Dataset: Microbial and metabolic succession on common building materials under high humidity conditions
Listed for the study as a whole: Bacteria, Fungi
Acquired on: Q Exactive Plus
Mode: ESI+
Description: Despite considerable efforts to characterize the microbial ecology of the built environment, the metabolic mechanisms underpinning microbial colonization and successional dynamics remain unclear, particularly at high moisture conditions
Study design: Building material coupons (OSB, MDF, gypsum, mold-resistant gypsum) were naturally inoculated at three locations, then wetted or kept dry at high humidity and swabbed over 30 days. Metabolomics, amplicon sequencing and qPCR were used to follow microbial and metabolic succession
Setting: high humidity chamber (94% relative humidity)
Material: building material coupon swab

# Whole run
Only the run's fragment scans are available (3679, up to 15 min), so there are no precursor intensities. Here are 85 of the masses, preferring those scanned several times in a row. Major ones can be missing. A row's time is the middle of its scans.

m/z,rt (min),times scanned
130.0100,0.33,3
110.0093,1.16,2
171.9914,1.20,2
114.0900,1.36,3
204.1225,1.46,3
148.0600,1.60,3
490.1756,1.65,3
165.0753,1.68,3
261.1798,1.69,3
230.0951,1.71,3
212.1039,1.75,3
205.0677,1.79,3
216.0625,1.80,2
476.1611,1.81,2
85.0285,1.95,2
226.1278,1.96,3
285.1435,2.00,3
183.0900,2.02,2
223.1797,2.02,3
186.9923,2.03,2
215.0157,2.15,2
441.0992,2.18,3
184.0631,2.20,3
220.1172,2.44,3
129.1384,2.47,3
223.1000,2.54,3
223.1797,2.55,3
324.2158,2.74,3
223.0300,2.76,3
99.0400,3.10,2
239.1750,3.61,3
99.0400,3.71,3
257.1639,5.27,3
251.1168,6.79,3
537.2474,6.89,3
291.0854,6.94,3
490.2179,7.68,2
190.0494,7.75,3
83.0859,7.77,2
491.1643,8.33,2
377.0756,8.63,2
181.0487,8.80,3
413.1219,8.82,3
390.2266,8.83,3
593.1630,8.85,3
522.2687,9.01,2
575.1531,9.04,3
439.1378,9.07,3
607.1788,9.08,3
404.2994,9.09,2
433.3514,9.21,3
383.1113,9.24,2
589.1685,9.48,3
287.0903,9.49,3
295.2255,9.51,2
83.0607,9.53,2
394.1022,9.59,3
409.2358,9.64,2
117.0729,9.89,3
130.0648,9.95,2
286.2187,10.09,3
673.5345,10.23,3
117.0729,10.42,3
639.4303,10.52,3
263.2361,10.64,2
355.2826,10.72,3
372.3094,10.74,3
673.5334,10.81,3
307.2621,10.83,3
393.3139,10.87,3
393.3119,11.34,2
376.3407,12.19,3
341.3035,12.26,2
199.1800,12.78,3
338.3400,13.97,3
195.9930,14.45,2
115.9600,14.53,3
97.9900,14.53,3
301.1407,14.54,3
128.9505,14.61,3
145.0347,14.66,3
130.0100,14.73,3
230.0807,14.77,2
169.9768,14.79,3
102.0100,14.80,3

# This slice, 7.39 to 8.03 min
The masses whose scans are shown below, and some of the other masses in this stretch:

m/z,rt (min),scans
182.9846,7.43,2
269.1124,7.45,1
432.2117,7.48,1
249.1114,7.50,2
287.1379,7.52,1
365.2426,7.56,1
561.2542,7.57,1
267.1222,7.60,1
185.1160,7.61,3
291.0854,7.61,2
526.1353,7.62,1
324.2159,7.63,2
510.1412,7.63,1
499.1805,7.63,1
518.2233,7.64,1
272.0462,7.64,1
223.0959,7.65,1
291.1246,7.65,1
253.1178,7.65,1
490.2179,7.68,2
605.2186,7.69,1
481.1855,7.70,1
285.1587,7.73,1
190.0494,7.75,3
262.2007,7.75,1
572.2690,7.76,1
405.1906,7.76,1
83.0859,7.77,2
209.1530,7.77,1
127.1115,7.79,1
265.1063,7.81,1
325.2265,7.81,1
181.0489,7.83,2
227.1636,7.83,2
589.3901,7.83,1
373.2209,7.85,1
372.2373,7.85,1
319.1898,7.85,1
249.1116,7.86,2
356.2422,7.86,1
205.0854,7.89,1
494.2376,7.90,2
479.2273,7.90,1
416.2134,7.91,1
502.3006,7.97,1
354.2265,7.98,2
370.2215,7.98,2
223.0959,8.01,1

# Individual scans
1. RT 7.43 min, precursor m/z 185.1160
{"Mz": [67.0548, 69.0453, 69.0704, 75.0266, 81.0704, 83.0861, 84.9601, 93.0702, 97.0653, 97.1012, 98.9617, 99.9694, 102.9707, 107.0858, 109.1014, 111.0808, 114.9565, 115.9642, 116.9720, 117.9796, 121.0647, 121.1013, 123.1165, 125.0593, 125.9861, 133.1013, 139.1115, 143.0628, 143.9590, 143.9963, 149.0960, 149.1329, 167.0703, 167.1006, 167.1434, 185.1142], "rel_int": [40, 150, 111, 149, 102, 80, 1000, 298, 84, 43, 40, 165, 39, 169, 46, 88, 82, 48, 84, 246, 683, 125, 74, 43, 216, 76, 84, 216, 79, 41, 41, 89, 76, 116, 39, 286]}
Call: The ion is C10H17O3+. This scan alone may not settle the call. Much of the strong signal is not assigned to this ion.

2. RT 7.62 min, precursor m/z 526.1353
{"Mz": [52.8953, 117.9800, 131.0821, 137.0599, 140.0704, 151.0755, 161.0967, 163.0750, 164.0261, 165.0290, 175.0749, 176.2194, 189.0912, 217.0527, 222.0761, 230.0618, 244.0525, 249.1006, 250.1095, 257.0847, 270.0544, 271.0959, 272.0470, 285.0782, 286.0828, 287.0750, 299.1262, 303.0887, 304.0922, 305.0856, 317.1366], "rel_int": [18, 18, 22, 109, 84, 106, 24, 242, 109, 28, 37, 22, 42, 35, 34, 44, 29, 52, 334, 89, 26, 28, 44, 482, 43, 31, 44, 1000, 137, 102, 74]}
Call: Formula candidates: C23H28NO11S+ 0.15.

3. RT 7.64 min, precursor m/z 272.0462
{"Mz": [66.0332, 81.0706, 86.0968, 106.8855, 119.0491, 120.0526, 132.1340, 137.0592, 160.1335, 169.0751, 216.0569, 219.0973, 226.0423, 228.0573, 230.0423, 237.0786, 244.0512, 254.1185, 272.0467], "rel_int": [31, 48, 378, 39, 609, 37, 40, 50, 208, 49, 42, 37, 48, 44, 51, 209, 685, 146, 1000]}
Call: Likely formula C15H10ClNO2 ([M+H]+, ion C15H11ClNO2+). This scan alone may not settle the call. (p = 0.77).
Assigned peaks: m/z 66.0332 C4H4N+; m/z 119.0491 C8H7O+; m/z 216.0569 C13H11ClN+; m/z 226.0423 C14H9ClN+; m/z 228.0573 C14H11ClN+; m/z 237.0786 C15H11NO2+•; m/z 244.0512 C14H11ClNO+; m/z 272.0467 precursor

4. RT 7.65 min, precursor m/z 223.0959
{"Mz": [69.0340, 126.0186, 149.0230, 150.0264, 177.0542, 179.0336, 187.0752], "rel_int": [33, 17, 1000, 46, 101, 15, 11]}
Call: Tentatively Diethyl phthalate, CCOC(=O)c1ccccc1C(=O)OCC (C12H14O4, [M+H]+). (p = 0.54).
Structure candidates for C12H14O4 [M+H]+, most likely first: Diethyl phthalate, CCOC(=O)c1ccccc1C(=O)OCC 54%; none of these 46%
Assigned peaks: m/z 149.0230 C8H5O3+; m/z 177.0542 C10H9O3+

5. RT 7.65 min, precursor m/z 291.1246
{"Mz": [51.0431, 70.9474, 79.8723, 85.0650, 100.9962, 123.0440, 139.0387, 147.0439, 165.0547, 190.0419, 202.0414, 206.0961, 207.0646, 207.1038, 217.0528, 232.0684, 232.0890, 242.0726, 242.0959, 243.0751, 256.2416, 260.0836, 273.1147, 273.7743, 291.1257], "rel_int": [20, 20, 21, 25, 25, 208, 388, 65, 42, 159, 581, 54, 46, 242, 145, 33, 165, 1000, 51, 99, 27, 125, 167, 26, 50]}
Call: Tentatively carbinoxamine, CN(C)CCOC(c1ccc(Cl)cc1)c1ccccn1 (C16H19ClN2O, [M+H]+). (p = 0.55).
Structure candidates for C16H19ClN2O [M+H]+, most likely first: carbinoxamine, CN(C)CCOC(c1ccc(Cl)cc1)c1ccccn1 55%; none of these 45%
Assigned peaks: m/z 190.0419 C11H9ClN+; m/z 202.0414 C12H9ClN+; m/z 207.1038 C15H13N+•; m/z 217.0528 C12H10ClN2+; m/z 232.0890 C14H15ClN+; m/z 242.0726 C15H13ClN+; m/z 260.0836 C15H15ClNO+; m/z 273.1147 C16H18ClN2+; m/z 291.1257 precursor

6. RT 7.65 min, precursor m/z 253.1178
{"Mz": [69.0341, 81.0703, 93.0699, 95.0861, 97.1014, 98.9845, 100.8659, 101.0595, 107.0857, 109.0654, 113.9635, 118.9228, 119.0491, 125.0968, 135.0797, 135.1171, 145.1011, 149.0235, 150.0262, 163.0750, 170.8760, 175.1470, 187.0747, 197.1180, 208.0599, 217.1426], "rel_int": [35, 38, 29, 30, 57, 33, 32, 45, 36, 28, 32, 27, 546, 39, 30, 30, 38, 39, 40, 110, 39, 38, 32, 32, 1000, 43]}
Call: Ion formula probably C12H17N2O4+. (p = 0.80).
Assigned peaks: m/z 97.1014 C7H13+; m/z 101.0595 C5H9O2+; m/z 119.0491 C8H7O+; m/z 163.0750 C10H11O2+; m/z 208.0599 C10H10NO4+

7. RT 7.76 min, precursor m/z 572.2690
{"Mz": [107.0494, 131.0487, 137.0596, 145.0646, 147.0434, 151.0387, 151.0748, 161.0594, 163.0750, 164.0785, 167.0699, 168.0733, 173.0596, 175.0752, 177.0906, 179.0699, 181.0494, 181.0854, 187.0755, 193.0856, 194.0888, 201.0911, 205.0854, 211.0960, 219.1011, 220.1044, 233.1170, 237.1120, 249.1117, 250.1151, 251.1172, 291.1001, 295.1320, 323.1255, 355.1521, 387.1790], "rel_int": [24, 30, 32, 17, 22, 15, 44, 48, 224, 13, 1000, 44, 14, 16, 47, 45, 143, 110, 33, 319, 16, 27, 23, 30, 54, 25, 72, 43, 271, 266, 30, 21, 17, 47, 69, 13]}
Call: Likely formula C27H38O12 ([M+NH4]+, ion C27H42NO12+). (p = 0.99).
Structure candidates for C27H38O12 [M+NH4]+, most likely first: Ssioriside, COc1cc(CC(CO)C(COC2OCC(O)C(O)C2O)Cc2cc(OC)c(O)c(OC)c2)cc(OC)c1O 44%; none of these 56%
Assigned peaks: m/z 151.0748 C9H11O2+; m/z 161.0594 C10H9O2+; m/z 163.0750 C10H11O2+; m/z 167.0699 C9H11O3+; m/z 177.0906 C11H13O2+; m/z 179.0699 C10H11O3+; m/z 181.0494 C9H9O4+; m/z 181.0854 C10H13O3+; m/z 193.0856 C11H13O3+; m/z 219.1011 C13H15O3+; m/z 233.1170 C14H17O3+; m/z 237.1120 C13H17O4+; m/z 249.1117 C14H17O4+

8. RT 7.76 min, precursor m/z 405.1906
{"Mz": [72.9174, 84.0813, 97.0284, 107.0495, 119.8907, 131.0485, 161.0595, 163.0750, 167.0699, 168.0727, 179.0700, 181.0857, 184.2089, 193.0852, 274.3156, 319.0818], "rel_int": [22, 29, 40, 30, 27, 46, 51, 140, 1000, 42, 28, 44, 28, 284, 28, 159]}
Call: The ion is C22H29O7+. (p = 1.00).
Assigned peaks: m/z 131.0485 C9H7O+; m/z 161.0595 C10H9O2+; m/z 163.0750 C10H11O2+; m/z 167.0699 C9H11O3+; m/z 181.0857 C10H13O3+; m/z 193.0852 C11H13O3+; m/z 319.0818 C16H15O7+

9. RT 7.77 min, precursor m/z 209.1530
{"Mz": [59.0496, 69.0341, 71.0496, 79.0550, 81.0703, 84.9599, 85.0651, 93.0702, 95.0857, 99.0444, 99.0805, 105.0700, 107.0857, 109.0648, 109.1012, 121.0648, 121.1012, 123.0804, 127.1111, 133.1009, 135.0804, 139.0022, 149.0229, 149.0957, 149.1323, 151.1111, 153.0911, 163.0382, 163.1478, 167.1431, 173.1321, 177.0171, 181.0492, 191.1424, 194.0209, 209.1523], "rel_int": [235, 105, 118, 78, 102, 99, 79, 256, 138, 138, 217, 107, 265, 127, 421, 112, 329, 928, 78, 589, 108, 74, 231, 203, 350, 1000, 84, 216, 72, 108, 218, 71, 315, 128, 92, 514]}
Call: The ion is C13H21O2+. (p = 1.00).
Assigned peaks: m/z 59.0496 C3H7O+; m/z 69.0341 C4H5O+; m/z 71.0496 C4H7O+; m/z 79.0550 C6H7+; m/z 81.0703 C6H9+; m/z 85.0651 C5H9O+; m/z 93.0702 C7H9+; m/z 95.0857 C7H11+; m/z 99.0444 C5H7O2+; m/z 99.0805 C6H11O+; m/z 105.0700 C8H9+; m/z 107.0857 C8H11+; m/z 109.0648 C7H9O+; m/z 109.1012 C8H13+; m/z 121.0648 C8H9O+; m/z 121.1012 C9H13+; m/z 123.0804 C8H11O+; m/z 127.1111 C8H15O+; m/z 133.1009 C10H13+; m/z 135.0804 C9H11O+; m/z 149.0957 C10H13O+; m/z 149.1323 C11H17+; m/z 151.1111 C10H15O+; m/z 153.0911 C9H13O2+; m/z 163.1478 C12H19+; m/z 167.1431 C11H19O+; m/z 173.1321 C13H17+; m/z 191.1424 C13H19O+; m/z 209.1523 precursor

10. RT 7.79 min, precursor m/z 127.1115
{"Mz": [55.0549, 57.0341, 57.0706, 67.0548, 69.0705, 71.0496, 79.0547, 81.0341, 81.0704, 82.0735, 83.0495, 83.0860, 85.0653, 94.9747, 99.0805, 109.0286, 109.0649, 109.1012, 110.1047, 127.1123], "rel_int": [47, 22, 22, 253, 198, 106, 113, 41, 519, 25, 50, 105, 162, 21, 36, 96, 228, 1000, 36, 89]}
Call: The ion is C8H15O+. (p = 1.00).
Assigned peaks: m/z 55.0549 C4H7+; m/z 67.0548 C5H7+; m/z 69.0705 C5H9+; m/z 71.0496 C4H7O+; m/z 79.0547 C6H7+; m/z 81.0704 C6H9+; m/z 83.0495 C5H7O+; m/z 83.0860 C6H11+; m/z 85.0653 C5H9O+; m/z 109.1012 C8H13+; m/z 127.1123 precursor

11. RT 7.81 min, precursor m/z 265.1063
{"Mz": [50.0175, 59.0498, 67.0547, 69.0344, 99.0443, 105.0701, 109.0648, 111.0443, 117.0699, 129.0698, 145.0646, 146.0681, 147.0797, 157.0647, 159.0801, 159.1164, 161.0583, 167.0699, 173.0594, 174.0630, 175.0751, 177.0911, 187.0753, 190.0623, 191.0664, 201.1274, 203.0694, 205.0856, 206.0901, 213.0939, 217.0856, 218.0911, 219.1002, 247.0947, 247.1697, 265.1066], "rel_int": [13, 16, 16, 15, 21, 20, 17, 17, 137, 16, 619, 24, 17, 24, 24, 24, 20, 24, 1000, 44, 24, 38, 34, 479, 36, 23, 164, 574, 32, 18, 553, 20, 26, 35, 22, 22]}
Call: The ion is C14H17O5+. (p = 1.00).
Assigned peaks: m/z 117.0699 C9H9+; m/z 145.0646 C10H9O+; m/z 173.0594 C11H9O2+; m/z 190.0623 C11H10O3+•; m/z 203.0694 C12H11O3+; m/z 205.0856 C12H13O3+; m/z 217.0856 C13H13O3+; m/z 265.1066 precursor

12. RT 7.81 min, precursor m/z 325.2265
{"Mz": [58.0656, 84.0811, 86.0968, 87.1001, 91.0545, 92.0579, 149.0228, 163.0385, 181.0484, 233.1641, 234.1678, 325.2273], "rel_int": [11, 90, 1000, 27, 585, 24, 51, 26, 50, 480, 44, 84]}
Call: [M]+ of Denatonium (C21H29N2O); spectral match. CC[N+](CC)(CC(=O)Nc1c(C)cccc1C)Cc1ccccc1. Belongs to Organic acids and derivatives > Carboxylic acids and derivatives.
Assigned peaks: m/z 58.0656 C3H8N+; m/z 84.0811 C5H10N+; m/z 86.0968 C5H12N+; m/z 91.0545 C7H7+ benzyl/tropylium; m/z 233.1641 C14H21N2O+; m/z 325.2273 precursor

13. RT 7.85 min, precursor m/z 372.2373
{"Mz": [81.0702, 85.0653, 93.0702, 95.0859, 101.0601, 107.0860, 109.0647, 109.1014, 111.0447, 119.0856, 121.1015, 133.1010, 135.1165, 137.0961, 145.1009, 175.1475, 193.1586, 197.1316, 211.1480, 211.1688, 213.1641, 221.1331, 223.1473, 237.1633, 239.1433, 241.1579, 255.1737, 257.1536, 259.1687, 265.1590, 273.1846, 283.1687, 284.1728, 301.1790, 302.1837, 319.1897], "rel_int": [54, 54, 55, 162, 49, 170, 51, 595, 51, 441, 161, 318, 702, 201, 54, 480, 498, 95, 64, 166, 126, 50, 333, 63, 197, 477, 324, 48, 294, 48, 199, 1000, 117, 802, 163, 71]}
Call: Ion formula probably C19H34NO6+. (p = 0.59).
Assigned peaks: m/z 81.0702 C6H9+; m/z 85.0653 C5H9O+; m/z 93.0702 C7H9+; m/z 95.0859 C7H11+; m/z 101.0601 C5H9O2+; m/z 107.0860 C8H11+; m/z 109.0647 C7H9O+; m/z 109.1014 C8H13+; m/z 111.0447 C6H7O2+; m/z 119.0856 C9H11+; m/z 121.1015 C9H13+; m/z 133.1010 C10H13+; m/z 135.1165 C10H15+; m/z 137.0961 C9H13O+; m/z 145.1009 C11H13+; m/z 175.1475 C13H19+; m/z 193.1586 C13H21O+; m/z 197.1316 C15H17+; m/z 211.1480 C16H19+; m/z 211.1688 C13H23O2+; m/z 213.1641 C16H21+; m/z 223.1473 C17H19+; m/z 237.1633 C18H21+; m/z 239.1433 C17H19O+; m/z 241.1579 C17H21O+; m/z 255.1737 C18H23O+; m/z 257.1536 C17H21O2+; m/z 259.1687 C17H23O2+; m/z 273.1846 C18H25O2+; m/z 283.1687 C19H23O2+; m/z 301.1790 C19H25O3+; m/z 319.1897 C19H27O4+

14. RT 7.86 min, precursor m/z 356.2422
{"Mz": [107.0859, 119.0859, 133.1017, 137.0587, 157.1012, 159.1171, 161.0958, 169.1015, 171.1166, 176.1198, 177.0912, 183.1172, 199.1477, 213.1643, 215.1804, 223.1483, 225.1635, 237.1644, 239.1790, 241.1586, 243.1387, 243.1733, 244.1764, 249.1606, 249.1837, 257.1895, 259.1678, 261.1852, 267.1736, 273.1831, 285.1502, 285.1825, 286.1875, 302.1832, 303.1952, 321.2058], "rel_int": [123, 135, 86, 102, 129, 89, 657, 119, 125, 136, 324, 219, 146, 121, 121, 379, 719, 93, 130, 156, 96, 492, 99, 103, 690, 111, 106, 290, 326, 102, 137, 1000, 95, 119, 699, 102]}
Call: Ion formula probably C19H34NO5+. (p = 0.66).
Assigned peaks: m/z 107.0859 C8H11+; m/z 119.0859 C9H11+; m/z 133.1017 C10H13+; m/z 137.0587 C8H9O2+; m/z 157.1012 C12H13+; m/z 159.1171 C12H15+; m/z 161.0958 C11H13O+; m/z 169.1015 C13H13+; m/z 171.1166 C13H15+; m/z 176.1198 C12H16O+•; m/z 177.0912 C11H13O2+; m/z 183.1172 C14H15+; m/z 213.1643 C16H21+; m/z 215.1804 C16H23+; m/z 223.1483 C17H19+; m/z 225.1635 C17H21+; m/z 237.1644 C18H21+; m/z 239.1790 C18H23+; m/z 241.1586 C17H21O+; m/z 243.1387 C16H19O2+; m/z 243.1733 C17H23O+; m/z 249.1837 C16H25O2+; m/z 257.1895 C18H25O+; m/z 261.1852 C17H25O2+; m/z 267.1736 C19H23O+; m/z 303.1952 C19H27O3+; m/z 321.2058 C19H29O4+

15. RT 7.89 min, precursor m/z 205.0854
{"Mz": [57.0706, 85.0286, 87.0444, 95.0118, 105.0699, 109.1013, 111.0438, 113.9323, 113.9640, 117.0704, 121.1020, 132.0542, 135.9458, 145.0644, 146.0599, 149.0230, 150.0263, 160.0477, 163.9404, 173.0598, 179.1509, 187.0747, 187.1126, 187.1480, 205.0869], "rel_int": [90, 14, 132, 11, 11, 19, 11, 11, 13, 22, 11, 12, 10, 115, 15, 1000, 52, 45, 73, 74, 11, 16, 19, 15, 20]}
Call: The ion is C12H13O3+. (p = 1.00).
Assigned peaks: m/z 57.0706 C4H9+; m/z 87.0444 C4H7O2+; m/z 145.0644 C10H9O+; m/z 149.0230 C8H5O3+; m/z 173.0598 C11H9O2+; m/z 205.0869 precursor

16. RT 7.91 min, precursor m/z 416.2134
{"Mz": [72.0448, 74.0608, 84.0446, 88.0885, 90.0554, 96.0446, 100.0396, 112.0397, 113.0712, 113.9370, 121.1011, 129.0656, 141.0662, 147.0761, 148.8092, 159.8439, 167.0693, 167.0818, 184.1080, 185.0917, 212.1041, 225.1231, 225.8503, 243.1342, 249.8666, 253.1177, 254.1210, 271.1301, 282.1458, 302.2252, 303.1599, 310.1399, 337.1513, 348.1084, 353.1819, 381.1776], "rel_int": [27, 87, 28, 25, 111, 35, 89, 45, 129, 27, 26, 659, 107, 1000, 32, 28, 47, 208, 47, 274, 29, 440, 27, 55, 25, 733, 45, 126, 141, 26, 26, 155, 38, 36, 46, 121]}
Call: Formula candidates: C17H30N5O7+ 0.10. Neutral losses: H2O + NH3 to 381.1776. Small ions: 167.0818 C8H11N2O2+, 147.0761 C5H11N2O3+, 141.0662 C6H9N2O2+, 129.0656 C5H9N2O2+, 113.0712 C5H9N2O+, 100.0396 C4H6NO2+, 90.0554 C3H8NO2+, 74.0608 C3H8NO+.

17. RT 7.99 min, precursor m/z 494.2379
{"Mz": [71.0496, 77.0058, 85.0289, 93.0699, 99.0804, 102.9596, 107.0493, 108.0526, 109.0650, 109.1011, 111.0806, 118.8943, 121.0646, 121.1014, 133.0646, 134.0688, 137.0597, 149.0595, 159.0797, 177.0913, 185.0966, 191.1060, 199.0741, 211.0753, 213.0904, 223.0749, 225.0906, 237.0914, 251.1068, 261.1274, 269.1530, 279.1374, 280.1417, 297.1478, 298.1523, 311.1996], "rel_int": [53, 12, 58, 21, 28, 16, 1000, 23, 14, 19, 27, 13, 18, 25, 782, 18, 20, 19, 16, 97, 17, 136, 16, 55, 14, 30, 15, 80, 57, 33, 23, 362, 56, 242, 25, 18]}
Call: Likely formula C25H32O9 ([M+NH4]+, ion C25H36NO9+). (p = 0.98).
Assigned peaks: m/z 71.0496 C4H7O+; m/z 85.0289 C4H5O2+; m/z 107.0493 C7H7O+; m/z 133.0646 C9H9O+; m/z 177.0913 C11H13O2+; m/z 191.1060 C12H15O2+; m/z 211.0753 C14H11O2+; m/z 237.0914 C16H13O2+; m/z 251.1068 C17H15O2+; m/z 297.1478 C19H21O3+

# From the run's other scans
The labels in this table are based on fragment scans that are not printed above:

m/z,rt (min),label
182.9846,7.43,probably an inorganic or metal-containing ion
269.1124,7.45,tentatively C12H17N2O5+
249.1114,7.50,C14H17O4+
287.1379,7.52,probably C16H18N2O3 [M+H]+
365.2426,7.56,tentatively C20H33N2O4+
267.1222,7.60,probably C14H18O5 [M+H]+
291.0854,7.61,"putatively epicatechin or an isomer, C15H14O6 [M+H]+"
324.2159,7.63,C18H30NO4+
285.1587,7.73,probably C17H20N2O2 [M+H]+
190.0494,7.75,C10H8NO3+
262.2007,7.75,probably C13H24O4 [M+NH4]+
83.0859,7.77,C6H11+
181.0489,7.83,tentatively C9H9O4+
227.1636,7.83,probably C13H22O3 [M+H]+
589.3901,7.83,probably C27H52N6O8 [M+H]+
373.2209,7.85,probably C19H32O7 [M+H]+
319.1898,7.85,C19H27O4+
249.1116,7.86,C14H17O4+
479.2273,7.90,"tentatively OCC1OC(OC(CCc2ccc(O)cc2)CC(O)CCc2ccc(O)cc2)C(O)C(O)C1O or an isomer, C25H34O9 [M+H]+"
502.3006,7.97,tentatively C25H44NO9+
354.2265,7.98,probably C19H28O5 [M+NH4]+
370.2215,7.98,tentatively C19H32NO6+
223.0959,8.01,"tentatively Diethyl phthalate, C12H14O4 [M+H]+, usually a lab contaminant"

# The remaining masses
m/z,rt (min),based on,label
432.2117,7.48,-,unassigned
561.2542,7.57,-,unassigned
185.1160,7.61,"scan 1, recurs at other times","probably C10H17O3+ (the spectrum may be mixed) (perhaps background, or a peak's tail)"
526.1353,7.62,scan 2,unassigned
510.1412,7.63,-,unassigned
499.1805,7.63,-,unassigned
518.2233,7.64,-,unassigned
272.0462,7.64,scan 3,probably C15H10ClNO2 [M+H]+
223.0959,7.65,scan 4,"tentatively Diethyl phthalate, C12H14O4 [M+H]+, usually a lab contaminant"
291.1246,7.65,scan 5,"tentatively carbinoxamine, C16H19ClN2O [M+H]+"
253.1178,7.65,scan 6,tentatively C12H17N2O4+
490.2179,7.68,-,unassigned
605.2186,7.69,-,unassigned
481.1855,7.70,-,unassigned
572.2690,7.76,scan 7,probably C27H38O12 [M+NH4]+
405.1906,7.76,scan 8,C22H29O7+
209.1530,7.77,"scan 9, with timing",probably [M+H-H2O]+ of the molecule that gives 227.1636 (C13H22O3)
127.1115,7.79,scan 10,C8H15O+
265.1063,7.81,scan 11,C14H17O5+
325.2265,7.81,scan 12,"putatively Denatonium, C21H29N2O [M]+, usually a lab contaminant"
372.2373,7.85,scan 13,tentatively C19H34NO6+
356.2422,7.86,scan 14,tentatively C19H34NO5+
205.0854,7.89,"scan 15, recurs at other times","C12H13O3+ (perhaps background, or a peak's tail)"
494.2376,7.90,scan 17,probably C25H32O9 [M+NH4]+
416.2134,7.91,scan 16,unassigned

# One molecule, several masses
- At 7.83 min, 2 masses probably come from one molecule, C13H22O3: 227.1636 [M+H]+ and 209.1530 [M+H-H2O]+.